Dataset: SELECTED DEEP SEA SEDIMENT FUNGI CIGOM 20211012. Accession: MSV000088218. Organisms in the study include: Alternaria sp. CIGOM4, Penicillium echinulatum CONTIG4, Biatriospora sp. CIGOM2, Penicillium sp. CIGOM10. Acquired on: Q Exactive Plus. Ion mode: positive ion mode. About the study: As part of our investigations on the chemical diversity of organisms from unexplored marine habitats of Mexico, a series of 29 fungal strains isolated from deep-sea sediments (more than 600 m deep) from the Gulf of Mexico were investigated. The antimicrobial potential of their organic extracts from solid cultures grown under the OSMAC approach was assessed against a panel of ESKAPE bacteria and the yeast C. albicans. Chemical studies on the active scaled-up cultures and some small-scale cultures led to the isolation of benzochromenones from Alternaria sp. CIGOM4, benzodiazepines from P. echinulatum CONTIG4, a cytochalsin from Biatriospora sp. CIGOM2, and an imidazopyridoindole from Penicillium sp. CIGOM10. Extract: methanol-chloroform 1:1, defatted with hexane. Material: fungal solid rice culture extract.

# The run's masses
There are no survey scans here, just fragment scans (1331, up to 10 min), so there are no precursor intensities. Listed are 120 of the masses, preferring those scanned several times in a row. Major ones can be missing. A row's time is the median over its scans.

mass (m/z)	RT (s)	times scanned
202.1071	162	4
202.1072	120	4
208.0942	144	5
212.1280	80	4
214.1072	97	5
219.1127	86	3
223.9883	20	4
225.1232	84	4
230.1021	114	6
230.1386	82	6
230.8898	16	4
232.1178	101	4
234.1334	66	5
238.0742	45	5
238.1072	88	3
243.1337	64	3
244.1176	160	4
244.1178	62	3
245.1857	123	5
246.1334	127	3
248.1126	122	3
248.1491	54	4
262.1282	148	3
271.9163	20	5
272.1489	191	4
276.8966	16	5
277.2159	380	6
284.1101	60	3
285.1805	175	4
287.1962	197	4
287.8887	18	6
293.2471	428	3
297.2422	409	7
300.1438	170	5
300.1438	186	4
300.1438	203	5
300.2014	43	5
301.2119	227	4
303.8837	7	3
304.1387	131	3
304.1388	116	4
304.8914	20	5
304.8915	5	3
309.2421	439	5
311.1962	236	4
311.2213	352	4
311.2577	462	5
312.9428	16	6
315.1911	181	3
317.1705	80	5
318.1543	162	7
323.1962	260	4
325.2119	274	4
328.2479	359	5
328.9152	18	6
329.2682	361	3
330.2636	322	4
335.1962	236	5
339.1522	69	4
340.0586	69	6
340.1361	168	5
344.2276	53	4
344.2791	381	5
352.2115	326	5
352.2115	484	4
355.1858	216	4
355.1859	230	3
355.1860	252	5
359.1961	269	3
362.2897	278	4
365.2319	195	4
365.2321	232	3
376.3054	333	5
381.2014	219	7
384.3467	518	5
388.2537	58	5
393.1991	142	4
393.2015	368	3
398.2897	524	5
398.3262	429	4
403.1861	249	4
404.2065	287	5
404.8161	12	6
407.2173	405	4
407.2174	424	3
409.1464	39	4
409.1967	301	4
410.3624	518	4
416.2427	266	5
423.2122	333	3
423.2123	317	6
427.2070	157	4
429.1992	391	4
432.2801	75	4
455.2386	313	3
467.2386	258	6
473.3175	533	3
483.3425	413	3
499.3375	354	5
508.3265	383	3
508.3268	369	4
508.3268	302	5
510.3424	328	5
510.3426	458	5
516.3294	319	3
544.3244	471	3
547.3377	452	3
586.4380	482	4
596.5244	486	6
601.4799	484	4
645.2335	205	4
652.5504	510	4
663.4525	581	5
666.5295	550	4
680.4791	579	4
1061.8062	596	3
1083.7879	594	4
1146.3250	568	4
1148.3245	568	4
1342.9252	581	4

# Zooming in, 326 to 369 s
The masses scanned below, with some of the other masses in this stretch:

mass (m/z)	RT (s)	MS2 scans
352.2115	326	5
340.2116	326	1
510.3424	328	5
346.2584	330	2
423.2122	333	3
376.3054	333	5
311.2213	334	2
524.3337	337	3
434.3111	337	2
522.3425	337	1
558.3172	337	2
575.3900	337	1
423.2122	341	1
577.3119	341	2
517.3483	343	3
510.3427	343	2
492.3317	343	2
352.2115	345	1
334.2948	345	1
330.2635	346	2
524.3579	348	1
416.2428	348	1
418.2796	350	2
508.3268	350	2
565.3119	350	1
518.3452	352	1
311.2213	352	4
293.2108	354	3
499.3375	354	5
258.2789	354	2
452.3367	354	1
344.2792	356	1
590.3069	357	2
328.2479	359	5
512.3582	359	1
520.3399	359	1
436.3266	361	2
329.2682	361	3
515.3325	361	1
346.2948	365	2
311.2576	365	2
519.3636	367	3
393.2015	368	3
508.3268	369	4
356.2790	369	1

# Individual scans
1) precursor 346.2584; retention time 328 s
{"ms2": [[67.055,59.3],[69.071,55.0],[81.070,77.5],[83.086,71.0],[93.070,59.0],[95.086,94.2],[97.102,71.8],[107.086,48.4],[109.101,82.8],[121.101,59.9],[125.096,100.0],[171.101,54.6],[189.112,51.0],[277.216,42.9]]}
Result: Ion formula C18H36NO5+; adduct and structure open.
Peak assignments:
- 67.055: C5H7+
- 69.071: C5H9+
- 81.070: C6H9+
- 83.086: C6H11+
- 93.070: C7H9+
- 95.086: C7H11+
- 97.102: C7H13+
- 107.086: C8H11+
- 109.101: C8H13+
- 121.101: C9H13+
- 125.096: C8H13O+
- 171.101: C9H15O3+
- 189.112: C9H17O4+

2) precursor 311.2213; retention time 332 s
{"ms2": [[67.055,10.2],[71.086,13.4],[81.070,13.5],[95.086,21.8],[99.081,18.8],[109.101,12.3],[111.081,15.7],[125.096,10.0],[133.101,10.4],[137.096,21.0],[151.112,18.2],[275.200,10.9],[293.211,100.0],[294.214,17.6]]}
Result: Ion formula C18H31O4+; adduct and structure open.
Peak assignments:
- 67.055: C5H7+
- 71.086: C5H11+
- 81.070: C6H9+
- 95.086: C7H11+
- 99.081: C6H11O+
- 109.101: C8H13+
- 111.081: C7H11O+
- 125.096: C8H13O+
- 133.101: C10H13+
- 137.096: C9H13O+
- 151.112: C10H15O+

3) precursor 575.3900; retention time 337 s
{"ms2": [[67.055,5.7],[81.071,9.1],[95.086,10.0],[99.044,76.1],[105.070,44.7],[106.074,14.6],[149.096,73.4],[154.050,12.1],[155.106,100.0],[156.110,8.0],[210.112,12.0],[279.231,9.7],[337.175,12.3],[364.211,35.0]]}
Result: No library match. No formula scored well. By mass alone: 155.106 C9H15O2+, 154.050 C7H8NO3+, 149.096 C10H13O+, 105.070 C8H9+, 99.044 C5H7O2+, 95.086 C7H11+.

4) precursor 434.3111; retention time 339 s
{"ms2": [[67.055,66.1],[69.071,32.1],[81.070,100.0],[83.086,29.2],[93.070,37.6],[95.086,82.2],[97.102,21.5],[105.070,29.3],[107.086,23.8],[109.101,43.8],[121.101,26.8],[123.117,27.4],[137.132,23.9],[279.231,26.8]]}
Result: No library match. No formula scored well. By mass alone: 137.132 C10H17+, 123.117 C9H15+, 121.101 C9H13+, 109.101 C8H13+, 107.086 C8H11+, 105.070 C8H9+, 97.102 C7H13+, 95.086 C7H11+, 93.070 C7H9+, 83.086 C6H11+, 81.070 C6H9+.

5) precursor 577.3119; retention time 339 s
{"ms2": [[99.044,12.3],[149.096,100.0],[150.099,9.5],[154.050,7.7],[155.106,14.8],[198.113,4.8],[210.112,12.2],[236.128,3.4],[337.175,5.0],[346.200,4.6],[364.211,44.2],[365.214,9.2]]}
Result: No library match. No formula scored well. By mass alone: 154.050 C7H8NO3+, 149.096 C10H13O+, 99.044 C5H7O2+.

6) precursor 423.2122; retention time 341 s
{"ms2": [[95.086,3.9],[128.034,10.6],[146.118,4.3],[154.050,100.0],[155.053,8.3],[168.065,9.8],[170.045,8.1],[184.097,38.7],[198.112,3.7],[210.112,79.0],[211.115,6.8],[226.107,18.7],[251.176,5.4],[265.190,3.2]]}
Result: Ion formula probably C21H31N2O7+.
Peak assignments:
- 128.034: C5H6NO3+
- 146.118: C7H16NO2+
- 154.050: C7H8NO3+
- 168.065: C8H10NO3+
- 170.045: C7H8NO4+
- 184.097: C9H14NO3+
- 210.112: C11H16NO3+
- 226.107: C11H16NO4+
- 251.176: C14H23N2O2+

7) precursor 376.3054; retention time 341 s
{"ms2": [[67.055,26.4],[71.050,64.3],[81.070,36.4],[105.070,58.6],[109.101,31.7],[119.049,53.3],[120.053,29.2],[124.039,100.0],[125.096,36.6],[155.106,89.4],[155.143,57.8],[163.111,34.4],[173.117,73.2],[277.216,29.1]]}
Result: Ion formula C20H42NO5+; adduct and structure open.
Peak assignments:
- 67.055: C5H7+
- 71.050: C4H7O+
- 81.070: C6H9+
- 105.070: C8H9+
- 109.101: C8H13+
- 119.049: C8H7O+
- 125.096: C8H13O+
- 155.106: C9H15O2+
- 155.143: C10H19O+
- 163.111: C11H15O+
- 173.117: C9H17O3+

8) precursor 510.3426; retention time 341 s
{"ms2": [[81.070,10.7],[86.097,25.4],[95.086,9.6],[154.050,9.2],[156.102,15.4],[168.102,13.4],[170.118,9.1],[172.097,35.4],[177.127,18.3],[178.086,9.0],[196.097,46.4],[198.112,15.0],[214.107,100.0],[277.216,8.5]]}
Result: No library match. No formula scored well. By mass alone: 170.118 C9H16NO2+, 95.086 C7H11+, 86.097 C5H12N+, 81.070 C6H9+. Often a marker: 86.097 (leucine or isoleucine immonium); isomers are possible.

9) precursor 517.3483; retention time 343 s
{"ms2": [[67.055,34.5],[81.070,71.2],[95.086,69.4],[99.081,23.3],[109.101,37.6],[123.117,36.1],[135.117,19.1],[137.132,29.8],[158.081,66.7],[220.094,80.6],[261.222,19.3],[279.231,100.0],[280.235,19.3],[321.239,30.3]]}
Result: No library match. No formula scored well. By mass alone: 158.081 C7H12NO3+, 137.132 C10H17+, 135.117 C10H15+, 123.117 C9H15+, 109.101 C8H13+, 99.081 C6H11O+, 95.086 C7H11+, 81.070 C6H9+.

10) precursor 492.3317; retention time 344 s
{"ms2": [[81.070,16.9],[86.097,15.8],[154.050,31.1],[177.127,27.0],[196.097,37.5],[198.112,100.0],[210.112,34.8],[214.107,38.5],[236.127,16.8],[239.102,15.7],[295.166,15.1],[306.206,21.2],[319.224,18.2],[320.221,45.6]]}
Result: Ion formula probably C28H46NO6+. This spectrum alone may not be enough to confirm it.
Peak assignments:
- 81.070: C6H9+
- 154.050: C7H8NO3+
- 177.127: C12H17O+
- 196.097: C10H14NO3+
- 198.112: C10H16NO3+
- 210.112: C11H16NO3+
- 214.107: C10H16NO4+

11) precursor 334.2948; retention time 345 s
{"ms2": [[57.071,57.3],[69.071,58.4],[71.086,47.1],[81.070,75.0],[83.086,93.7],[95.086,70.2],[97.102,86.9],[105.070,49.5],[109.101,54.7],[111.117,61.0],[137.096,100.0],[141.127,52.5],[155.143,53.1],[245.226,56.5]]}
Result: Likely 9,10-Dihydroxystearic acid, CCCCCCCCC(O)C(O)CCCCCCCC(=O)O or a close isomer (C18H36O4, [M+NH4]+). This scan alone may not settle the call.
Peak assignments:
- 57.071: C4H9+
- 69.071: C5H9+
- 71.086: C5H11+
- 81.070: C6H9+
- 83.086: C6H11+
- 95.086: C7H11+
- 97.102: C7H13+
- 105.070: C8H9+
- 109.101: C8H13+
- 111.117: C8H15+
- 137.096: C9H13O+
- 141.127: C9H17O+
- 155.143: C10H19O+
- 245.226: C18H29+
Ranked candidates for C18H36O4 [M+NH4]+:
- 9,10-Dihydroxystearic acid, CCCCCCCCC(O)C(O)CCCCCCCC(=O)O 0.44
- 9,18-dihydroxyoctadecanoic acid, O=C(O)CCCCCCCC(O)CCCCCCCCCO 0.05
- 10,11-dihydroxy stearic acid, CCCCCCCC(O)C(O)CCCCCCCCC(=O)O 0.04
- 10,18-dihydroxyoctadecanoic acid, O=C(O)CCCCCCCCC(O)CCCCCCCCO 0.03
- 8,10-dihydroxyoctadecanoic acid, CCCCCCCCC(O)CC(O)CCCCCCC(=O)O 0.03
- other 0.41

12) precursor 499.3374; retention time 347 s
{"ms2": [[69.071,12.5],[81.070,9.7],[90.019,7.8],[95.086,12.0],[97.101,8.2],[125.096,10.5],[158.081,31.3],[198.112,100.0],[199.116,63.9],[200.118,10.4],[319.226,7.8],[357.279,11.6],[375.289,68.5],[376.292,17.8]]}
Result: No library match. No formula scored well. By mass alone: 125.096 C8H13O+, 97.101 C7H13+, 95.086 C7H11+, 81.070 C6H9+.

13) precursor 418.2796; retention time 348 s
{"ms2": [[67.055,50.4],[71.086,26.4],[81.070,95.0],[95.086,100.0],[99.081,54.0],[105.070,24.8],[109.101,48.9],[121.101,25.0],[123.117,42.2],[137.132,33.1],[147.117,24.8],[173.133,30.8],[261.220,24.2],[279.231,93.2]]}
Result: C21H40NO7+; most likely C21H36O7 as [M+NH4]+. No structure assigned.
Peak assignments:
- 67.055: C5H7+
- 71.086: C5H11+
- 81.070: C6H9+
- 95.086: C7H11+
- 99.081: C6H11O+
- 105.070: C8H9+
- 109.101: C8H13+
- 121.101: C9H13+
- 123.117: C9H15+
- 137.132: C10H17+
- 147.117: C11H15+
- 173.133: C13H17+

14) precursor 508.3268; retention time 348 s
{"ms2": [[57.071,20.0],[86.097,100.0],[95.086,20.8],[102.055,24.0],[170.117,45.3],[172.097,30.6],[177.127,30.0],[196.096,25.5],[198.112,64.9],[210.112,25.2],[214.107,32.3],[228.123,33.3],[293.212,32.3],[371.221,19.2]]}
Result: Ion formula probably C28H46NO7+.
Peak assignments:
- 57.071: C4H9+
- 86.097: C5H12N+
- 95.086: C7H11+
- 102.055: C4H8NO2+
- 170.117: C9H16NO2+
- 172.097: C8H14NO3+
- 177.127: C12H17O+
- 196.096: C10H14NO3+
- 198.112: C10H16NO3+
- 210.112: C11H16NO3+
- 228.123: C11H18NO4+
- 293.212: C18H29O3+

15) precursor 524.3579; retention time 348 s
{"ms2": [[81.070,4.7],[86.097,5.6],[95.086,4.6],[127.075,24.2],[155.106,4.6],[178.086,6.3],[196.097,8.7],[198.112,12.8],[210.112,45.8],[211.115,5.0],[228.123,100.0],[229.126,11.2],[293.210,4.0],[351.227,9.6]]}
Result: Ion formula probably C29H50NO7+.
Peak assignments:
- 81.070: C6H9+
- 86.097: C5H12N+
- 95.086: C7H11+
- 127.075: C7H11O2+
- 155.106: C9H15O2+
- 178.086: C10H12NO2+
- 196.097: C10H14NO3+
- 198.112: C10H16NO3+
- 210.112: C11H16NO3+
- 228.123: C11H18NO4+

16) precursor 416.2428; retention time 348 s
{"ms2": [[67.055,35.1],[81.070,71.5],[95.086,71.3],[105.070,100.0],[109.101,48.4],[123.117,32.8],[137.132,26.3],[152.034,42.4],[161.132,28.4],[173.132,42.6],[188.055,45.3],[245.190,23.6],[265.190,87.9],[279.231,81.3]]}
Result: C24H34NO5+; most likely C24H33NO5 as [M+H]+. No structure assigned.
Peak assignments:
- 67.055: C5H7+
- 81.070: C6H9+
- 95.086: C7H11+
- 105.070: C8H9+
- 109.101: C8H13+
- 123.117: C9H15+
- 137.132: C10H17+
- 152.034: C7H6NO3+
- 161.132: C12H17+
- 173.132: C13H17+
- 188.055: C7H10NO5+
- 245.190: C17H25O+

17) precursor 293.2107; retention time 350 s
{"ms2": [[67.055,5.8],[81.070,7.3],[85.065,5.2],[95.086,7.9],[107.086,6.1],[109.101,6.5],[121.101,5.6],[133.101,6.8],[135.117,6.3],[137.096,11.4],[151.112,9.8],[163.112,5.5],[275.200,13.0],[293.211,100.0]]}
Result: Ion formula C18H29O3+; adduct and structure open.
Peak assignments:
- 67.055: C5H7+
- 81.070: C6H9+
- 85.065: C5H9O+
- 95.086: C7H11+
- 107.086: C8H11+
- 109.101: C8H13+
- 121.101: C9H13+
- 133.101: C10H13+
- 135.117: C10H15+
- 137.096: C9H13O+
- 151.112: C10H15O+
- 163.112: C11H15O+
- 293.211: precursor

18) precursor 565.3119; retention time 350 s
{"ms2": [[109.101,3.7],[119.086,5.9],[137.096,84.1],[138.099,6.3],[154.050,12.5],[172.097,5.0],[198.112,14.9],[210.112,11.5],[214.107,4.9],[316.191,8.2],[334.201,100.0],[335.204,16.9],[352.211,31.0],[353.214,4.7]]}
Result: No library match. No formula scored well. By mass alone: 154.050 C7H8NO3+, 137.096 C9H13O+, 119.086 C9H11+.

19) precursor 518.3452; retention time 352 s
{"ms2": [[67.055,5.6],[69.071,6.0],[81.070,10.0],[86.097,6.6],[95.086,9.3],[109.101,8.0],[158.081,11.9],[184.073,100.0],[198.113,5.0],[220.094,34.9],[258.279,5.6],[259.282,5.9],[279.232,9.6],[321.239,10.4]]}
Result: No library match. No formula scored well. By mass alone: 158.081 C7H12NO3+, 109.101 C8H13+, 95.086 C7H11+, 86.097 C5H12N+, 81.070 C6H9+.

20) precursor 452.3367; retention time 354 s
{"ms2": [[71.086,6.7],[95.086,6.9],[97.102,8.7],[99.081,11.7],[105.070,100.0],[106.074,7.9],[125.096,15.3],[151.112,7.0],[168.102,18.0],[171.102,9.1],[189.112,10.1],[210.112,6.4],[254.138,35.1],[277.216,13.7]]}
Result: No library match. No formula scored well. By mass alone: 171.102 C9H15O3+, 151.112 C10H15O+, 125.096 C8H13O+, 105.070 C8H9+, 99.081 C6H11O+, 97.102 C7H13+, 95.086 C7H11+.

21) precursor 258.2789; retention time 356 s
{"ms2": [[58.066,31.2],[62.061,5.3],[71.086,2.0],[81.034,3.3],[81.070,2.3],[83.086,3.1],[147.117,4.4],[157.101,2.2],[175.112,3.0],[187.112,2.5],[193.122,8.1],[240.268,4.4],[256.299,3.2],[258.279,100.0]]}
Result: Ion formula C16H36NO+; adduct and structure open.
Peak assignments:
- 58.066: C3H8N+
- 62.061: C2H8NO+
- 71.086: C5H11+
- 81.070: C6H9+
- 83.086: C6H11+
- 240.268: C16H34N+ (H2O lost)
- 258.279: precursor

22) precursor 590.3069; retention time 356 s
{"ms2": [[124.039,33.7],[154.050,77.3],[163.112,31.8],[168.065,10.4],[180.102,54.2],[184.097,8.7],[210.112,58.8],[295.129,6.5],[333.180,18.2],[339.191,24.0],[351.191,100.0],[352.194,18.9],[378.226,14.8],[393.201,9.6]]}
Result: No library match. No formula scored well. By mass alone: 154.050 C7H8NO3+, 124.039 C6H6NO2+.

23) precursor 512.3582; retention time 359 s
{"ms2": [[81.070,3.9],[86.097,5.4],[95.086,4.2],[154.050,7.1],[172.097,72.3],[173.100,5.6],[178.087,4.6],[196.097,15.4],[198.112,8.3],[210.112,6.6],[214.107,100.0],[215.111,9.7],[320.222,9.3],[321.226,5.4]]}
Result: Ion formula probably C28H50NO7+.
Peak assignments:
- 86.097: C5H12N+
- 95.086: C7H11+
- 154.050: C7H8NO3+
- 172.097: C8H14NO3+
- 178.087: C10H12NO2+
- 196.097: C10H14NO3+
- 198.112: C10H16NO3+
- 214.107: C10H16NO4+
- 320.222: C19H30NO3+

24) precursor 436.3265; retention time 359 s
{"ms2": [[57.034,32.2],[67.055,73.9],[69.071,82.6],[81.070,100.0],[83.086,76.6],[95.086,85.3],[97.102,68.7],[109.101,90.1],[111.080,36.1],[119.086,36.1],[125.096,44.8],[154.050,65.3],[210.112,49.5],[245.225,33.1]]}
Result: Ion formula probably C22H46NO7+. This ion alone may not settle the call.
Peak assignments:
- 57.034: C3H5O+
- 67.055: C5H7+
- 69.071: C5H9+
- 81.070: C6H9+
- 83.086: C6H11+
- 95.086: C7H11+
- 97.102: C7H13+
- 109.101: C8H13+
- 111.080: C7H11O+
- 119.086: C9H11+
- 125.096: C8H13O+
- 154.050: C7H8NO3+
- 210.112: C11H16NO3+

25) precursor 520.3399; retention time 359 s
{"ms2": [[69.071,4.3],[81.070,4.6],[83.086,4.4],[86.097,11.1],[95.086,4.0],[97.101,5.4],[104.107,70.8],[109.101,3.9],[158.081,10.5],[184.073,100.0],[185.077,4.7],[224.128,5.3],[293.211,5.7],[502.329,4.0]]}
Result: Lipid: LPC 18:2 (C26H50NO7P, [M+H]+).
Peak assignments:
- 69.071: C5H9+
- 81.070: C6H9+
- 83.086: C6H11+
- 86.097: C5H12N+
- 95.086: C7H11+
- 97.101: C7H13+
- 104.107: C5H14NO+
- 158.081: C7H12NO3+
- 184.073: C5H15NO4P+
- 224.128: C12H18NO3+
- 293.211: C18H29O3+
- 502.329: C26H49NO6P+ (H2O lost)

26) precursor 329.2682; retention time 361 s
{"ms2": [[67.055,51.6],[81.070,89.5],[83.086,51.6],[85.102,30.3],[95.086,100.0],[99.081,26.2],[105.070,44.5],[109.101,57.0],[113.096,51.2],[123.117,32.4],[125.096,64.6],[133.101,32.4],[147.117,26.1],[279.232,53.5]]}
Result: C19H37O4+; most likely C19H36O4 as [M+H]+. No structure assigned.
Peak assignments:
- 67.055: C5H7+
- 81.070: C6H9+
- 83.086: C6H11+
- 85.102: C6H13+
- 95.086: C7H11+
- 99.081: C6H11O+
- 105.070: C8H9+
- 109.101: C8H13+
- 113.096: C7H13O+
- 123.117: C9H15+
- 125.096: C8H13O+
- 133.101: C10H13+
- 147.117: C11H15+
- 279.232: C18H31O2+

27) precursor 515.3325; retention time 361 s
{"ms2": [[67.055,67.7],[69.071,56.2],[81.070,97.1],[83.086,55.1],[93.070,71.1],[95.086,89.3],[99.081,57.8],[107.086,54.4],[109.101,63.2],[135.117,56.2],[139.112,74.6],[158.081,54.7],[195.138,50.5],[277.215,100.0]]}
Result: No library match. No formula scored well. By mass alone: 158.081 C7H12NO3+, 139.112 C9H15O+, 135.117 C10H15+, 109.101 C8H13+, 107.086 C8H11+, 99.081 C6H11O+, 95.086 C7H11+, 93.070 C7H9+, 83.086 C6H11+, 81.070 C6H9+.

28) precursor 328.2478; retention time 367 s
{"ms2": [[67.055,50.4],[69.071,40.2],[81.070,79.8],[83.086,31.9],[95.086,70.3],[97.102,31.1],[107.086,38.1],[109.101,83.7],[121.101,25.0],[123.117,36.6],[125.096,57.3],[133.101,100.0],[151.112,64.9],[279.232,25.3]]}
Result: C18H34NO4+; most likely C18H30O4 as [M+NH4]+. No structure assigned.
Peak assignments:
- 67.055: C5H7+
- 69.071: C5H9+
- 81.070: C6H9+
- 83.086: C6H11+
- 95.086: C7H11+
- 97.102: C7H13+
- 107.086: C8H11+
- 109.101: C8H13+
- 121.101: C9H13+
- 123.117: C9H15+
- 125.096: C8H13O+
- 133.101: C10H13+
- 151.112: C10H15O+

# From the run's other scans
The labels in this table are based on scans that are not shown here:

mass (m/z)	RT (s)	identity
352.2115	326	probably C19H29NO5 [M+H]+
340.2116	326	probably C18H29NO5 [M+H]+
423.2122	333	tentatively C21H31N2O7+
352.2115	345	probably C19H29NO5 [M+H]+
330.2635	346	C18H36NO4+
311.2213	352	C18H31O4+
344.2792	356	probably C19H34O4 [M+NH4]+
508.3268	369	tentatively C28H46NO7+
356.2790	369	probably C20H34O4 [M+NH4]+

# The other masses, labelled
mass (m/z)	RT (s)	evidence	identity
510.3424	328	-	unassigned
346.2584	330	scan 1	C18H36NO5+
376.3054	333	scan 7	C20H42NO5+
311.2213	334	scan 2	C18H31O4+
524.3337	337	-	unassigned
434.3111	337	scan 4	unassigned
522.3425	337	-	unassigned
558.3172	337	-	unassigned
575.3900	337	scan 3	unassigned
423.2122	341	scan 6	tentatively C21H31N2O7+
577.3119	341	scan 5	unassigned
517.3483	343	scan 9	unassigned
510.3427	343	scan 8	unassigned
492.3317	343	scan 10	tentatively C28H46NO6+
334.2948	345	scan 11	likely 9,10-Dihydroxystearic acid or an isomer, C18H36O4 [M+NH4]+
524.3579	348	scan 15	tentatively C29H50NO7+
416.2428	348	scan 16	probably C24H33NO5 [M+H]+
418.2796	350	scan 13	probably C21H36O7 [M+NH4]+
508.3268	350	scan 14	tentatively C28H46NO7+
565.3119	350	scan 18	unassigned
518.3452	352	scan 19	unassigned
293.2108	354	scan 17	C18H29O3+
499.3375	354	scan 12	unassigned
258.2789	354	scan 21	C16H36NO+
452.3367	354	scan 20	unassigned
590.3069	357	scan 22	unassigned
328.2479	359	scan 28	probably C18H30O4 [M+NH4]+
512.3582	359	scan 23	tentatively C28H50NO7+
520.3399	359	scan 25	LPC 18:2, C26H50NO7P [M+H]+
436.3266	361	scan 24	tentatively C22H46NO7+
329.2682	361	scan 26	probably C19H36O4 [M+H]+
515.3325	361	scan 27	unassigned
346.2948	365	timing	probably [M+NH4]+ of the molecule that gives 329.2682 (C19H36O4)
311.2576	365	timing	probably [M+H-H2O]+ of the molecule that gives 329.2682 (C19H36O4)
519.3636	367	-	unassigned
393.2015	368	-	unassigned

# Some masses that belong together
- At 361 s, 3 masses probably come from one molecule, C19H36O4: 329.2682 [M+H]+, 346.2948 [M+NH4]+ and 311.2576 [M+H-H2O]+.